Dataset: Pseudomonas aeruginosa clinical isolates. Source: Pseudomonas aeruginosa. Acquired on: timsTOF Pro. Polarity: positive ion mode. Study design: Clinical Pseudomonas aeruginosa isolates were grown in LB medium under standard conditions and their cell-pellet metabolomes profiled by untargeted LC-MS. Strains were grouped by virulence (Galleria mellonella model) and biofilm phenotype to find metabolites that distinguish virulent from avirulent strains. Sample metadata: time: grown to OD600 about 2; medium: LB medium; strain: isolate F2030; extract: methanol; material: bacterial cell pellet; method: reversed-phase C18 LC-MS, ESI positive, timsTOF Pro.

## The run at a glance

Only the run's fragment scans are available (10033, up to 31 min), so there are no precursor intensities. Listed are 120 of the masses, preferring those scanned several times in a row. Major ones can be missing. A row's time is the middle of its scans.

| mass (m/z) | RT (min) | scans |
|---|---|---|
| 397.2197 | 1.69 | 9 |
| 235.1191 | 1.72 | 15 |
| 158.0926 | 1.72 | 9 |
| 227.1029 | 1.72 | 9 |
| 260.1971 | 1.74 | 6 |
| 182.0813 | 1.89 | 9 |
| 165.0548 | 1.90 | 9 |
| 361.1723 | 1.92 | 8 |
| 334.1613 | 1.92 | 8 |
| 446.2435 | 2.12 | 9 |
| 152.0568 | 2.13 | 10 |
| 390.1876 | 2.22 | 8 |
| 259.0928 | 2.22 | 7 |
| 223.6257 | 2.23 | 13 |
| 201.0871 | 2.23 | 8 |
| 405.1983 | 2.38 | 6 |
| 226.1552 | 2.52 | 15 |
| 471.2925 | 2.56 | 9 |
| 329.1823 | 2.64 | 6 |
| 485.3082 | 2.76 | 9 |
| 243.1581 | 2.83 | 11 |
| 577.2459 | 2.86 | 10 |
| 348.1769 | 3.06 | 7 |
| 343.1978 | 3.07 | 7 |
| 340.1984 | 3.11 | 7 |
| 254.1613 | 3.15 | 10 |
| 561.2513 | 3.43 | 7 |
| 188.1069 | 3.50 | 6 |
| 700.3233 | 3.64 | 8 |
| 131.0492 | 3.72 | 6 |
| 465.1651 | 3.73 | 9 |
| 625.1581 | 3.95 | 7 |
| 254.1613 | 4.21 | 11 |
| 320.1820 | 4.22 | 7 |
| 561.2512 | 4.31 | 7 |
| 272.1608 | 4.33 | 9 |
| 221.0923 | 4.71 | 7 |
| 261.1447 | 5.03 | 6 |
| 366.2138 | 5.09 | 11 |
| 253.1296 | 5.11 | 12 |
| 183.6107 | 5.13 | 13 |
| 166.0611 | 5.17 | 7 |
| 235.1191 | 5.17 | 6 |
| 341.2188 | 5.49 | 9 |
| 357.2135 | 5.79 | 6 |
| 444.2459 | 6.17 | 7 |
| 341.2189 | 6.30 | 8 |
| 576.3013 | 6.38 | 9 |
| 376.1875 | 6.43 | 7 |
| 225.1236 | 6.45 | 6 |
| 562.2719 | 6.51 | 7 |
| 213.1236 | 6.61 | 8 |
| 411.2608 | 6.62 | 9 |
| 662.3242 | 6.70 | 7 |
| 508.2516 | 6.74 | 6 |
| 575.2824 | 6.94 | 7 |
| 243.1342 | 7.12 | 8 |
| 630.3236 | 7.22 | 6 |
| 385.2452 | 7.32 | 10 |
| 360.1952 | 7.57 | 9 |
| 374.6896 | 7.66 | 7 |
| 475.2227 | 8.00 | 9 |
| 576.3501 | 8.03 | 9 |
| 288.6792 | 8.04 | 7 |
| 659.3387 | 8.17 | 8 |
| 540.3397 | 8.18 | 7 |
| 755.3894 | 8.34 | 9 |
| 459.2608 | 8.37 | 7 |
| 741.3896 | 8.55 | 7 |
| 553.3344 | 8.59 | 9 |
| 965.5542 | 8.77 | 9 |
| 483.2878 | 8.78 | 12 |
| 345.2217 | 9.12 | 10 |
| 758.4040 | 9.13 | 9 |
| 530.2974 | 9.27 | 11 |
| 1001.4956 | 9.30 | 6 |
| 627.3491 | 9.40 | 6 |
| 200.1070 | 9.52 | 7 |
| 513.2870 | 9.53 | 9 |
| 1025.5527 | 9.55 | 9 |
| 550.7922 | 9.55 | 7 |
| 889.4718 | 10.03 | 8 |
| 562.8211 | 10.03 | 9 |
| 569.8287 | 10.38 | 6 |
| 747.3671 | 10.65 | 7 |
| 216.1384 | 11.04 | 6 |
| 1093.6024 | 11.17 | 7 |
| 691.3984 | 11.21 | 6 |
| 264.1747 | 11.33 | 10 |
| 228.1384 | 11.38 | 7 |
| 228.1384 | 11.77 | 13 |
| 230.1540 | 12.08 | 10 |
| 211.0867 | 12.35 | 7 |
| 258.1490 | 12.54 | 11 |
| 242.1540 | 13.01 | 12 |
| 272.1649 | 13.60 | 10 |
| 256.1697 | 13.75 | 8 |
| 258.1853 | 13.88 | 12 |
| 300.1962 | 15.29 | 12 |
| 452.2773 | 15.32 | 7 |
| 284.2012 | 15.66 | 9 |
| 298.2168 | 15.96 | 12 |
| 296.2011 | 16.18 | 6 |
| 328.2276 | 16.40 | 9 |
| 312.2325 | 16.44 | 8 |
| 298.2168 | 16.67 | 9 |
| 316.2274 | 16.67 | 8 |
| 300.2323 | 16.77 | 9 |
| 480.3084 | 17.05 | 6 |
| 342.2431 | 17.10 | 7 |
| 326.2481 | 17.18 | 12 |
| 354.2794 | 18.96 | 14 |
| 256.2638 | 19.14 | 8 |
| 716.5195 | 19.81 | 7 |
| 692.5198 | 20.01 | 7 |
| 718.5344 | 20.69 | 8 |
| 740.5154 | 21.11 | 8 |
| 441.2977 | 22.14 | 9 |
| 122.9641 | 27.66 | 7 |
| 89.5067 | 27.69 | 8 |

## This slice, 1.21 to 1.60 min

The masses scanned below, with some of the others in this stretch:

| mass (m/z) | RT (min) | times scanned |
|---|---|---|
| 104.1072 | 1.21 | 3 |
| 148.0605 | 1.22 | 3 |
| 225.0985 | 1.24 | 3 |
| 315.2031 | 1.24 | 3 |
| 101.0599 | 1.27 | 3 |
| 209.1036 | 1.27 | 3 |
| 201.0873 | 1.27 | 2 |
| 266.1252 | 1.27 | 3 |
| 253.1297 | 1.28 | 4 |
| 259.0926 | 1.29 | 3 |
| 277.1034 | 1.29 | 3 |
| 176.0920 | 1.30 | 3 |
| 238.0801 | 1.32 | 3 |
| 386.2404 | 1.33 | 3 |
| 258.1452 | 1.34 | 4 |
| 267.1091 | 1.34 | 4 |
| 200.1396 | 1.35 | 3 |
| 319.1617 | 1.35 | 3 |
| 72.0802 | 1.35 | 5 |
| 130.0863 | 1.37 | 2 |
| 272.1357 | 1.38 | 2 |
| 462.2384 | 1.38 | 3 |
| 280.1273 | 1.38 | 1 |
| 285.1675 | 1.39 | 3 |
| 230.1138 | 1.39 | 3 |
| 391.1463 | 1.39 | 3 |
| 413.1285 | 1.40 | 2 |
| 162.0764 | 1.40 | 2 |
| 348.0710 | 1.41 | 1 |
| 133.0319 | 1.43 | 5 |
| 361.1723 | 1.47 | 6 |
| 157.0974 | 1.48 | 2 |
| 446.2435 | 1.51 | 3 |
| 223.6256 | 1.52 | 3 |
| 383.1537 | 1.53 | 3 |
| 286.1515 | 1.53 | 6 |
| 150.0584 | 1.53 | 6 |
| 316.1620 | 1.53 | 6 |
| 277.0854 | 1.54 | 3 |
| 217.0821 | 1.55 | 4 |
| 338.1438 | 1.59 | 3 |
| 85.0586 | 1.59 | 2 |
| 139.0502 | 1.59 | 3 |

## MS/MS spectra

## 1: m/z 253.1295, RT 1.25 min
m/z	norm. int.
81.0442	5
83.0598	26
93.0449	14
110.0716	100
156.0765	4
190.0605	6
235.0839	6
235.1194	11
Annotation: Tentatively Histidylproline, NC(Cc1c[nH]cn1)C(=O)N1CCCC1C(=O)O or a related isomer (C11H16N4O3, [M+H]+). (p = 0.63). Likely class: Carboxylic acids and derivatives.
Chance of each structure for C11H16N4O3 [M+H]+: Histidylproline, NC(Cc1c[nH]cn1)C(=O)N1CCCC1C(=O)O, p=0.42 | Pro-His, O=C(O)C(Cc1cnc[nH]1)NC(=O)C1CCCN1, p=0.03 | something else, p=0.55
Peak formulas, by exact mass: m/z 81.0442 C4H5N2+ | m/z 83.0598 C4H7N2+ | m/z 93.0449 C5H5N2+ | m/z 110.0716 C5H8N3+ | m/z 156.0765 C6H10N3O2+ loss of C5H7NO | m/z 190.0605 C9H8N3O2+ | m/z 235.1194 C11H15N4O2+ loss of H2O

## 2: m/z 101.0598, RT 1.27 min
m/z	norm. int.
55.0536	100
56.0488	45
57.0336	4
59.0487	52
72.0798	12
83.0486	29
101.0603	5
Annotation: Ion C5H9O2+, likely [M+H]+ of C5H8O2; structure open. (p = 0.97).
Chance of each structure for C5H8O2 [M+H]+: 5-valerolactone, O=C1CCCCO1, p=0.49 | 4-pentenoic acid, C=CCCC(=O)O, p=0.05 | Gamma-Valerolactone, CC1CCC(=O)O1, p=0.05 | Glutaraldehyde, O=CCCCC=O, p=0.03 | something else, p=0.38
Peak formulas, by exact mass: m/z 55.0536 C4H7+ loss of CH2O2 | m/z 57.0336 C3H5O+ loss of C2H4O | m/z 59.0487 C3H7O+ loss of C2H2O | m/z 83.0486 C5H7O+ loss of H2O | m/z 101.0603 C5H9O2+ (precursor)

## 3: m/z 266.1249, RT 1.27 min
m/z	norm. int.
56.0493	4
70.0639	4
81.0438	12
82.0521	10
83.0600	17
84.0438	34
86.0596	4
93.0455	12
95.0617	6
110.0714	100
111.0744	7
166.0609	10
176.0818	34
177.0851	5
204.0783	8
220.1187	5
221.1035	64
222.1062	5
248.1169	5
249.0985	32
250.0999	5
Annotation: Ion C11H16N5O3+, likely [M+H]+ of C11H15N5O3; structure open. (p = 0.85). Likely class: Carboxylic acids and derivatives.
Chance of each structure: NC(=O)CCC1NC(=O)C(Cc2cnc[nH]2)NC1=O as [M+H]+ (in silico), p=0.16 | NC(=O)C(Cc1cnc[nH]1)NC(=O)C1CCC(=O)N1 as [M+H]+, p=0.06 | glutaminylhistidine, NC(=O)CCC(N)C(=O)NC(Cc1cnc[nH]1)C(=O)O as [M+H-H2O]+, p=0.03 | something else, p=0.75
Peak formulas, by exact mass: m/z 56.0493 C3H6N+ | m/z 81.0438 C4H5N2+ | m/z 83.0600 C4H7N2+ | m/z 84.0438 C4H6NO+ | m/z 86.0596 C4H8NO+ | m/z 93.0455 C5H5N2+ | m/z 110.0714 C5H8N3+ | m/z 166.0609 C7H8N3O2+ | m/z 176.0818 C9H10N3O+ loss of C2H6N2O2 | m/z 220.1187 C10H14N5O+ loss of CH2O2 | m/z 221.1035 C10H13N4O2+ loss of CH3NO | m/z 249.0985 C11H13N4O3+ loss of NH3

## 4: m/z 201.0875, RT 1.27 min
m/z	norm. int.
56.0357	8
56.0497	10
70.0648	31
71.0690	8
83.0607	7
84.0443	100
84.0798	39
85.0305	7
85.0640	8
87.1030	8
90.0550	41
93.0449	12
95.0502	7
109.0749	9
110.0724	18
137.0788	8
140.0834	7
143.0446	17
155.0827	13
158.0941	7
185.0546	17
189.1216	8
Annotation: Tentative composition C8H13N2O4+. (p = 0.87). Likely class: Carboxylic acids and derivatives.
Peak formulas, by exact mass: m/z 56.0497 C3H6N+ | m/z 70.0648 C4H8N+ | m/z 83.0607 C4H7N2+ | m/z 84.0443 C4H6NO+ | m/z 85.0640 C5H9O+ | m/z 90.0550 C3H8NO2+ | m/z 93.0449 C5H5N2+ | m/z 143.0446 C5H7N2O3+ loss of C3H6O

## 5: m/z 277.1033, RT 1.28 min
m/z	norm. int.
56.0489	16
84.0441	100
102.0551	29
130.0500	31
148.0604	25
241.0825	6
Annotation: Tentatively Glu-glu, NC(CCC(=O)O)C(=O)NC(CCC(=O)O)C(=O)O or a related isomer (C10H16N2O7, [M+H]+). (p = 0.70). Likely class: Carboxylic acids and derivatives.
Peak formulas, by exact mass: m/z 56.0489 C3H6N+ | m/z 84.0441 C4H6NO+ | m/z 102.0551 C4H8NO2+ | m/z 130.0500 C5H8NO3+ | m/z 148.0604 C5H10NO4+ | m/z 241.0825 C10H13N2O5+ loss of 2 H2O

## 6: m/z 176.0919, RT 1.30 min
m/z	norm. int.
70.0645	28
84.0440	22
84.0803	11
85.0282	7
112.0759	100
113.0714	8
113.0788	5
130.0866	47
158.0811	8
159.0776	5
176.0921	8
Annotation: [M+H]+ of C7H13NO4; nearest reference CCNC(CCC(=O)O)C(=O)O, or a close isomer.
Peak formulas, by exact mass: m/z 84.0440 C4H6NO+ loss of C3H8O3 | m/z 84.0803 C5H10N+ loss of C2H4O4 | m/z 85.0282 C4H5O2+ loss of C3H9NO2 | m/z 112.0759 C6H10NO+ loss of CH2O2 + H2O | m/z 130.0866 C6H12NO2+ loss of CH2O2 | m/z 158.0811 C7H12NO3+ loss of H2O | m/z 176.0921 C7H14NO4+ (precursor)

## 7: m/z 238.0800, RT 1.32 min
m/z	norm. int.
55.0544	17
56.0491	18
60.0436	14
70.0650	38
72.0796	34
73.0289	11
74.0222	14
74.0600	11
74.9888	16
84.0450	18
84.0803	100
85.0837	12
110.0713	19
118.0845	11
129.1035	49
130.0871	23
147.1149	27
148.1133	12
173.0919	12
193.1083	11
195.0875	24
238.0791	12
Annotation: Composition C8H13N3NaO4+; not identified further. Another ion of the same compound would help confirm this. (p = 0.97).
Peak formulas, by exact mass: m/z 55.0544 C4H7+ | m/z 56.0491 C3H6N+ | m/z 60.0436 C2H6NO+ | m/z 70.0650 C4H8N+ | m/z 73.0289 C3H5O2+ | m/z 74.0600 C3H8NO+ | m/z 84.0450 C4H6NO+ | m/z 84.0803 C5H10N+ | m/z 110.0713 C5H8N3+ | m/z 130.0871 C6H12NO2+ | m/z 173.0919 C7H13N2O3+ loss of CNNaO | m/z 238.0791 C8H13N3NaO4+ (precursor)

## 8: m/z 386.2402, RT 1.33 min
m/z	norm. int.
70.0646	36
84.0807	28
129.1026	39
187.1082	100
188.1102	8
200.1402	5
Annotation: Ion C17H32N5O5+, likely [M+H]+ of C17H31N5O5; structure open. (p = 1.00). Likely class: Polypeptides.
Chance of each structure for C17H31N5O5 [M+H]+: CC(NC(=O)C1CCCN1C(=O)C(C)NC(=O)C(N)CCCCN)C(=O)O (in silico), p=0.14 | CC(N)C(=O)NC(CCCCN)C(=O)N1CCCC1C(=O)NC(C)C(=O)O (in silico), p=0.03 | something else, p=0.83
Peak formulas, by exact mass: m/z 70.0646 C4H8N+ | m/z 84.0807 C5H10N+ | m/z 129.1026 C6H13N2O+ | m/z 187.1082 C8H15N2O3+ | m/z 200.1402 C9H18N3O2+

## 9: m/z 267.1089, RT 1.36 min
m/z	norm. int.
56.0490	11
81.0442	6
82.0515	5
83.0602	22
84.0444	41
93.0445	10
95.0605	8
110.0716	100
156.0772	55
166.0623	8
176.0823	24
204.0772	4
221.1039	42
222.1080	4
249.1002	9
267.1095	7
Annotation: Composition C11H15N4O4+; not identified further. (p = 1.00).
Peak formulas, by exact mass: m/z 56.0490 C3H6N+ | m/z 81.0442 C4H5N2+ | m/z 83.0602 C4H7N2+ | m/z 84.0444 C4H6NO+ | m/z 93.0445 C5H5N2+ | m/z 95.0605 C5H7N2+ | m/z 110.0716 C5H8N3+ | m/z 156.0772 C6H10N3O2+ | m/z 176.0823 C9H10N3O+ loss of C2H5NO3 | m/z 204.0772 C10H10N3O2+ loss of CH5NO2 | m/z 221.1039 C10H13N4O2+ loss of CH2O2 | m/z 267.1095 C11H15N4O4+ (precursor)

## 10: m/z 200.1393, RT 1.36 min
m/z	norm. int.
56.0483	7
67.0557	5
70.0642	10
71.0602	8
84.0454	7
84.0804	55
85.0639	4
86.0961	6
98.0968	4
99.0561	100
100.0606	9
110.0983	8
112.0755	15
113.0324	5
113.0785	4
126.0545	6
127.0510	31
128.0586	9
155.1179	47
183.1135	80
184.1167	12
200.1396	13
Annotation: Composition C9H18N3O2+; not identified further. (p = 0.99).
Chance of each structure for C9H17N3O2 [M+H]+: 3-(4-aminobutyl)-6-methylpiperazine-2,5-dione, CC1NC(=O)C(CCCCN)NC1=O, p=0.27 | something else, p=0.73
Peak formulas, by exact mass: m/z 70.0642 C4H8N+ | m/z 71.0602 C3H7N2+ | m/z 84.0454 C4H6NO+ | m/z 84.0804 C5H10N+ | m/z 86.0961 C5H12N+ | m/z 98.0968 C6H12N+ | m/z 99.0561 C4H7N2O+ | m/z 112.0755 C6H10NO+ loss of C3H8N2O | m/z 126.0545 C6H8NO2+ loss of C3H10N2 | m/z 127.0510 C5H7N2O2+ loss of C4H11N | m/z 155.1179 C8H15N2O+ loss of CH3NO | m/z 183.1135 C9H15N2O2+ loss of NH3 | m/z 200.1396 C9H18N3O2+ (precursor)

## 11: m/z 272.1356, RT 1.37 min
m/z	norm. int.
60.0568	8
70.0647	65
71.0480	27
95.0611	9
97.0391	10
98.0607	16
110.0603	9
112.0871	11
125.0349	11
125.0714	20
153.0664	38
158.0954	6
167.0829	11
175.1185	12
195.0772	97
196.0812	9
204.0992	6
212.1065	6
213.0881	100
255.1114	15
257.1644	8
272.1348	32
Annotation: Ion C10H18N5O4+, likely [M+H]+ of C10H17N5O4; structure open. (p = 0.92). Likely class: Carboxylic acids and derivatives.
Chance of each structure for C10H17N5O4 [M+H]+: cyclo(L-arginyl-aspartyl), N=C(N)NCCCC1NC(=O)C(CC(=O)O)NC1=O, p=0.39 | something else, p=0.61
Peak formulas, by exact mass: m/z 70.0647 C4H8N+ | m/z 95.0611 C5H7N2+ | m/z 97.0391 C4H5N2O+ | m/z 98.0607 C5H8NO+ | m/z 110.0603 C6H8NO+ | m/z 112.0871 C5H10N3+ | m/z 125.0349 C5H5N2O2+ | m/z 125.0714 C6H9N2O+ | m/z 153.0664 C7H9N2O2+ | m/z 175.1185 C6H15N4O2+ loss of C4H3NO2 | m/z 195.0772 C9H11N2O3+ loss of CH7N3O | m/z 213.0881 C9H13N2O4+ loss of CH5N3 | m/z 272.1348 C10H18N5O4+ (precursor)

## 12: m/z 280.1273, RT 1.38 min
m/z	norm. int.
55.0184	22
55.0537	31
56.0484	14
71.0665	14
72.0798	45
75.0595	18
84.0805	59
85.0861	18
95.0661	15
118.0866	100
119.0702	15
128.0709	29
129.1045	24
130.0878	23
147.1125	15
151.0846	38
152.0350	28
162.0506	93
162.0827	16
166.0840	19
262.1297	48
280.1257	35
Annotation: Composition C11H19N3NaO4+; not identified further. Another ion of the same compound would help confirm this. (p = 0.94).
Peak formulas, by exact mass: m/z 55.0184 C3H3O+ | m/z 55.0537 C4H7+ | m/z 84.0805 C5H10N+ | m/z 118.0866 C5H12NO2+ | m/z 119.0702 C5H11O3+ | m/z 128.0709 C6H10NO2+ | m/z 147.1125 C6H15N2O2+ | m/z 151.0846 C6H12N2NaO+ | m/z 152.0350 C7H6NO3+ | m/z 162.0506 C4H8N3O4+ | m/z 166.0840 C7H13NNaO2+ | m/z 280.1257 C11H19N3NaO4+ (precursor)

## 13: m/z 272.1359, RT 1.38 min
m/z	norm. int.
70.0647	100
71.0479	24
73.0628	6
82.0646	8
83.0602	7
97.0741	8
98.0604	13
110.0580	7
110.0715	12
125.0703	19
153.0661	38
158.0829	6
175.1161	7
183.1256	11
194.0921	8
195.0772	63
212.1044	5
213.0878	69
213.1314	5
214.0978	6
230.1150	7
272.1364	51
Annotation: Ion C10H18N5O4+, likely [M+H]+ of C10H17N5O4; structure open. (p = 0.92). Likely class: Carboxylic acids and derivatives.
Chance of each structure for C10H17N5O4 [M+H]+: cyclo(L-arginyl-aspartyl), N=C(N)NCCCC1NC(=O)C(CC(=O)O)NC1=O, p=0.39 | something else, p=0.61
Peak formulas, by exact mass: m/z 70.0647 C4H8N+ | m/z 82.0646 C5H8N+ | m/z 83.0602 C4H7N2+ | m/z 98.0604 C5H8NO+ | m/z 110.0715 C5H8N3+ | m/z 125.0703 C6H9N2O+ | m/z 153.0661 C7H9N2O2+ | m/z 194.0921 C9H12N3O2+ loss of CH6N2O2 | m/z 195.0772 C9H11N2O3+ loss of CH7N3O | m/z 213.0878 C9H13N2O4+ loss of CH5N3 | m/z 272.1364 C10H18N5O4+ (precursor)

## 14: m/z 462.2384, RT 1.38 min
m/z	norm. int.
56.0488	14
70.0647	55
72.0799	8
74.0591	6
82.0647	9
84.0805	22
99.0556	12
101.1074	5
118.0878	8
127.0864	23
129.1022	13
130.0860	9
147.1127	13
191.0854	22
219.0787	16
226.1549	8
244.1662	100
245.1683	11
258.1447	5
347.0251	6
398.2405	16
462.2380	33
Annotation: Ion C19H36N5O6S+, likely [M+H]+ of C19H35N5O6S; structure open. (p = 0.94).
Chance of each structure for C19H35N5O6S [M+H]+: CC(NC(=O)C(N)CCS(C)=O)C(=O)N1CCCC1C(=O)NC(CCCCN)C(=O)O (in silico), p=0.13 | something else, p=0.87
Peak formulas, by exact mass: m/z 56.0488 C3H6N+ | m/z 70.0647 C4H8N+ | m/z 72.0799 C4H10N+ | m/z 82.0647 C5H8N+ | m/z 84.0805 C5H10N+ | m/z 99.0556 C4H7N2O+ | m/z 101.1074 C5H13N2+ | m/z 127.0864 C6H11N2O+ | m/z 129.1022 C6H13N2O+ | m/z 130.0860 C6H12NO2+ | m/z 147.1127 C6H15N2O2+ | m/z 226.1549 C11H20N3O2+ | m/z 244.1662 C11H22N3O3+ | m/z 258.1447 C11H20N3O4+ | m/z 398.2405 C18H32N5O5+ loss of CH4OS | m/z 462.2380 C19H36N5O6S+ (precursor)

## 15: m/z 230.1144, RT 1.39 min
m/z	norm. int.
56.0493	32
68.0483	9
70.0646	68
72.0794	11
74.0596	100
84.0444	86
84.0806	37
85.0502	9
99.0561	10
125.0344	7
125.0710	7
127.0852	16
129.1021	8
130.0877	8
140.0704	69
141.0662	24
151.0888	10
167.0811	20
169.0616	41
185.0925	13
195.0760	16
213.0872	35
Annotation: Composition C9H16N3O4+; not identified further. (p = 0.96).
Peak formulas, by exact mass: m/z 56.0493 C3H6N+ | m/z 70.0646 C4H8N+ | m/z 74.0596 C3H8NO+ | m/z 84.0444 C4H6NO+ | m/z 84.0806 C5H10N+ | m/z 99.0561 C4H7N2O+ | m/z 125.0344 C5H5N2O2+ | m/z 125.0710 C6H9N2O+ | m/z 129.1021 C6H13N2O+ | m/z 140.0704 C7H10NO2+ loss of C2H6N2O2 | m/z 141.0662 C6H9N2O2+ loss of C3H7NO2 | m/z 167.0811 C8H11N2O2+ loss of CH5NO2 | m/z 169.0616 C7H9N2O3+ loss of C2H7NO | m/z 185.0925 C8H13N2O3+ loss of CH3NO | m/z 195.0760 C9H11N2O3+ loss of H2O + NH3 | m/z 213.0872 C9H13N2O4+ loss of NH3

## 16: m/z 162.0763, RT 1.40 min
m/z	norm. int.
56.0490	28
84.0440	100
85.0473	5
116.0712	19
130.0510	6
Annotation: Tentative: Glutamic acid gamma methyl ester (C6H11NO4, [M+H]+), COC(=O)CCC(N)C(=O)O, or a close isomer.
Peak formulas, by exact mass: m/z 56.0490 C3H6N+ | m/z 84.0440 C4H6NO+ loss of C2H6O3 | m/z 116.0712 C5H10NO2+ loss of CH2O2

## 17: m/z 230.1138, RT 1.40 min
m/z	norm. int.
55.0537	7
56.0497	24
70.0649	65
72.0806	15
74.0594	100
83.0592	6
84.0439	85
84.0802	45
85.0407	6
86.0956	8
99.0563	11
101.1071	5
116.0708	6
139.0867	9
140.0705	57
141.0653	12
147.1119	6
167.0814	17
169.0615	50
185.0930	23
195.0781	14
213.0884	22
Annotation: Composition C9H16N3O4+; not identified further. (p = 0.96).
Peak formulas, by exact mass: m/z 55.0537 C4H7+ | m/z 56.0497 C3H6N+ | m/z 70.0649 C4H8N+ | m/z 72.0806 C4H10N+ | m/z 74.0594 C3H8NO+ | m/z 84.0439 C4H6NO+ | m/z 84.0802 C5H10N+ | m/z 85.0407 C3H5N2O+ | m/z 86.0956 C5H12N+ | m/z 99.0563 C4H7N2O+ | m/z 101.1071 C5H13N2+ | m/z 116.0708 C5H10NO2+ | m/z 139.0867 C7H11N2O+ loss of C2H5NO3 | m/z 140.0705 C7H10NO2+ loss of C2H6N2O2 | m/z 141.0653 C6H9N2O2+ loss of C3H7NO2 | m/z 147.1119 C6H15N2O2+ loss of C3HNO2 | m/z 167.0814 C8H11N2O2+ loss of CH5NO2 | m/z 169.0615 C7H9N2O3+ loss of C2H7NO | m/z 185.0930 C8H13N2O3+ loss of CH3NO

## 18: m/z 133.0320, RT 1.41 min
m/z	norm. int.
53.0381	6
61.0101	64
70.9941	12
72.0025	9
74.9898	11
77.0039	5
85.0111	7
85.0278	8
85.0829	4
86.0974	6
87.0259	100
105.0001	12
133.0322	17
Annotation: Ion C5H9O2S+, likely [M+H]+ of C5H8O2S; structure open. (p = 0.90).
Chance of each structure for C5H8O2S [M+H]+: 3-methylsulfanyloxolan-2-one, CSC1CCOC1=O, p=0.42 | something else, p=0.58
Peak formulas, by exact mass: m/z 53.0381 C4H5+ loss of CH4O2S | m/z 61.0101 C2H5S+ loss of C3H4O2 | m/z 70.9941 C3H3S+ loss of C2H6O2 | m/z 74.9898 C2H3OS+ loss of C3H6O | m/z 85.0111 C4H5S+ loss of CH4O2 | m/z 85.0278 C4H5O2+ loss of CH4S | m/z 87.0259 C4H7S+ loss of CH2O2 | m/z 105.0001 C3H5O2S+ loss of C2H4 | m/z 133.0322 C5H9O2S+ (precursor)

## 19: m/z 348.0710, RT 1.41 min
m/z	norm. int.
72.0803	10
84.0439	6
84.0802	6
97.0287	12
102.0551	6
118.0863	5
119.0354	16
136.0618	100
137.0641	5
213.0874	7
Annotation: Tentatively adenosine 5'-monophosphate, Nc1ncnc2c1ncn2C1OC(COP(=O)(O)O)C(O)C1O or a related isomer (C10H14N5O7P, [M+H]+). (p = 0.69).
Peak formulas, by exact mass: m/z 72.0803 C4H10N+ | m/z 84.0439 C4H6NO+ | m/z 84.0802 C5H10N+ | m/z 97.0287 C5H5O2+ | m/z 102.0551 C4H8NO2+ | m/z 118.0863 C5H12NO2+ | m/z 119.0354 C5H3N4+ | m/z 136.0618 C5H6N5+ | m/z 213.0874 C9H13N2O4+

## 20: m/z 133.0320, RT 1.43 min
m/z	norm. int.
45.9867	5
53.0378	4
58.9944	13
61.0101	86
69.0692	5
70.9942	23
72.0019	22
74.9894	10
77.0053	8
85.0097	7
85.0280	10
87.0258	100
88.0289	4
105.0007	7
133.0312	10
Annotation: Ion C5H9O2S+, likely [M+H]+ of C5H8O2S; structure open. (p = 0.91).
Chance of each structure for C5H8O2S [M+H]+: 3-methylsulfanyloxolan-2-one, CSC1CCOC1=O, p=0.42 | something else, p=0.58
Peak formulas, by exact mass: m/z 53.0378 C4H5+ loss of CH4O2S | m/z 58.9944 C2H3S+ loss of C3H6O2 | m/z 61.0101 C2H5S+ loss of C3H4O2 | m/z 69.0692 C5H9+ loss of O2S | m/z 70.9942 C3H3S+ loss of C2H6O2 | m/z 74.9894 C2H3OS+ loss of C3H6O | m/z 77.0053 C2H5OS+ loss of C3H4O | m/z 85.0280 C4H5O2+ loss of CH4S | m/z 87.0258 C4H7S+ loss of CH2O2 | m/z 105.0007 C3H5O2S+ loss of C2H4 | m/z 133.0312 C5H9O2S+ (precursor)

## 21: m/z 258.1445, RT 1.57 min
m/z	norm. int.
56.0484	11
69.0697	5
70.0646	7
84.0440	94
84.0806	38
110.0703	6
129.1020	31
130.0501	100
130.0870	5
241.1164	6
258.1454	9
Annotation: Ion C11H20N3O4+, likely [M+H]+ of C11H19N3O4; structure open. (p = 0.85). Likely class: Carboxylic acids and derivatives.
Peak formulas, by exact mass: m/z 69.0697 C5H9+ | m/z 70.0646 C4H8N+ | m/z 84.0440 C4H6NO+ | m/z 84.0806 C5H10N+ | m/z 129.1020 C6H13N2O+ | m/z 130.0501 C5H8NO3+ | m/z 130.0870 C6H12NO2+ | m/z 258.1454 C11H20N3O4+ (precursor)

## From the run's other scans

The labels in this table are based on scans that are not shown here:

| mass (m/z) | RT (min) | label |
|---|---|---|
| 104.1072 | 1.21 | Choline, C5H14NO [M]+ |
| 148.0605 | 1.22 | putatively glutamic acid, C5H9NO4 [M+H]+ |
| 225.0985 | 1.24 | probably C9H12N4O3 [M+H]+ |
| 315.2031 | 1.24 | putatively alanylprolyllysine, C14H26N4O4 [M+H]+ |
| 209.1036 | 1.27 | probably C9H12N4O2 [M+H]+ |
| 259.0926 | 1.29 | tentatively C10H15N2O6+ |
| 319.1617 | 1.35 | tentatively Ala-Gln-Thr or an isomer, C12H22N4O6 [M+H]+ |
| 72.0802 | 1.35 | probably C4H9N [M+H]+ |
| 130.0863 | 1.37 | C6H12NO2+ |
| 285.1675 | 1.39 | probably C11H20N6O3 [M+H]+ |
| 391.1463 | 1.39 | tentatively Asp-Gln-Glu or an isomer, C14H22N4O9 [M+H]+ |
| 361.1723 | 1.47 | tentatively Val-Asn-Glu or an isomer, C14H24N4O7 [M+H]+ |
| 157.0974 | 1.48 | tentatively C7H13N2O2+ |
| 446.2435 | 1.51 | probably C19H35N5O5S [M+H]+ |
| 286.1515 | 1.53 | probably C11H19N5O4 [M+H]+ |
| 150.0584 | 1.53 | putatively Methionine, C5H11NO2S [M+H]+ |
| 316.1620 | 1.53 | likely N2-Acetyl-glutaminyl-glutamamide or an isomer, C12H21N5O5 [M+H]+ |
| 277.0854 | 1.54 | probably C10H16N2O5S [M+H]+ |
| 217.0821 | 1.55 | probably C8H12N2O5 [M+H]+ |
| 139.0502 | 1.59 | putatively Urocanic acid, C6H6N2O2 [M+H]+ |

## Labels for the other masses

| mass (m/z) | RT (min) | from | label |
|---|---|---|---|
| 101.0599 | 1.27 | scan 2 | probably C5H8O2 [M+H]+ |
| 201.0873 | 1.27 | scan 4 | tentatively C8H13N2O4+ |
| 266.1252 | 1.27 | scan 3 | probably C11H15N5O3 [M+H]+ |
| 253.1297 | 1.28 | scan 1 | tentatively Histidylproline or an isomer, C11H16N4O3 [M+H]+ |
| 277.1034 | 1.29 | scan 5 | tentatively Glu-glu or an isomer, C10H16N2O7 [M+H]+ |
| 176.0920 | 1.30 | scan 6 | tentatively CCNC(CCC(=O)O)C(=O)O or an isomer, C7H13NO4 [M+H]+ |
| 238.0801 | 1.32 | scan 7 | probably C8H13N3NaO4+ |
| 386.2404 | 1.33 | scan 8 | probably C17H31N5O5 [M+H]+ |
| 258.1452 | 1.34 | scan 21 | probably C11H19N3O4 [M+H]+ |
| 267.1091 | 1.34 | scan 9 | C11H15N4O4+ |
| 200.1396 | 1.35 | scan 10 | C9H18N3O2+ |
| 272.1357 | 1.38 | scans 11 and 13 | probably C10H17N5O4 [M+H]+ |
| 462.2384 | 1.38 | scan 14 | probably C19H35N5O6S [M+H]+ |
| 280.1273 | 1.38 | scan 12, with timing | probably [M+Na]+ of the molecule that gives 258.1452 (C11H19N3O4) |
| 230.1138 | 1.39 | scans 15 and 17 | C9H16N3O4+ |
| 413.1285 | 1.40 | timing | probably [M+Na]+ of the molecule that gives 391.1463 (tentatively Asp-Gln-Glu or an isomer) |
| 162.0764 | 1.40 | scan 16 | tentatively Glutamic acid gamma methyl ester or an isomer, C6H11NO4 [M+H]+ |
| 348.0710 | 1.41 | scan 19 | tentatively adenosine 5'-monophosphate or an isomer, C10H14N5O7P [M+H]+ |
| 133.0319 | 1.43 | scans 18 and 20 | probably C5H8O2S [M+H]+ |
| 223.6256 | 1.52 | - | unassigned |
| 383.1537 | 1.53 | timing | probably [M+Na]+ of the molecule that gives 361.1723 (tentatively Val-Asn-Glu or an isomer) |
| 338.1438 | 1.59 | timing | probably [M+Na]+ of the molecule that gives 316.1620 (likely N2-Acetyl-glutaminyl-glutamamide or an isomer) |
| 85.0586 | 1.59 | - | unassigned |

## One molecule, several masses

- At 1.34 min, 2 masses probably come from one molecule, C11H19N3O4: 258.1452 [M+H]+ and 280.1273 [M+Na]+.
- At 1.39 min, 2 masses probably come from one molecule, tentatively Asp-Gln-Glu or an isomer (C14H22N4O9): 391.1463 [M+H]+ and 413.1285 [M+Na]+.
- At 1.47 min, 2 masses probably come from one molecule, tentatively Val-Asn-Glu or an isomer (C14H24N4O7): 361.1723 [M+H]+ and 383.1537 [M+Na]+.
- At 1.53 min, 2 masses probably come from one molecule, likely N2-Acetyl-glutaminyl-glutamamide or an isomer (C12H21N5O5): 316.1620 [M+H]+ and 338.1438 [M+Na]+.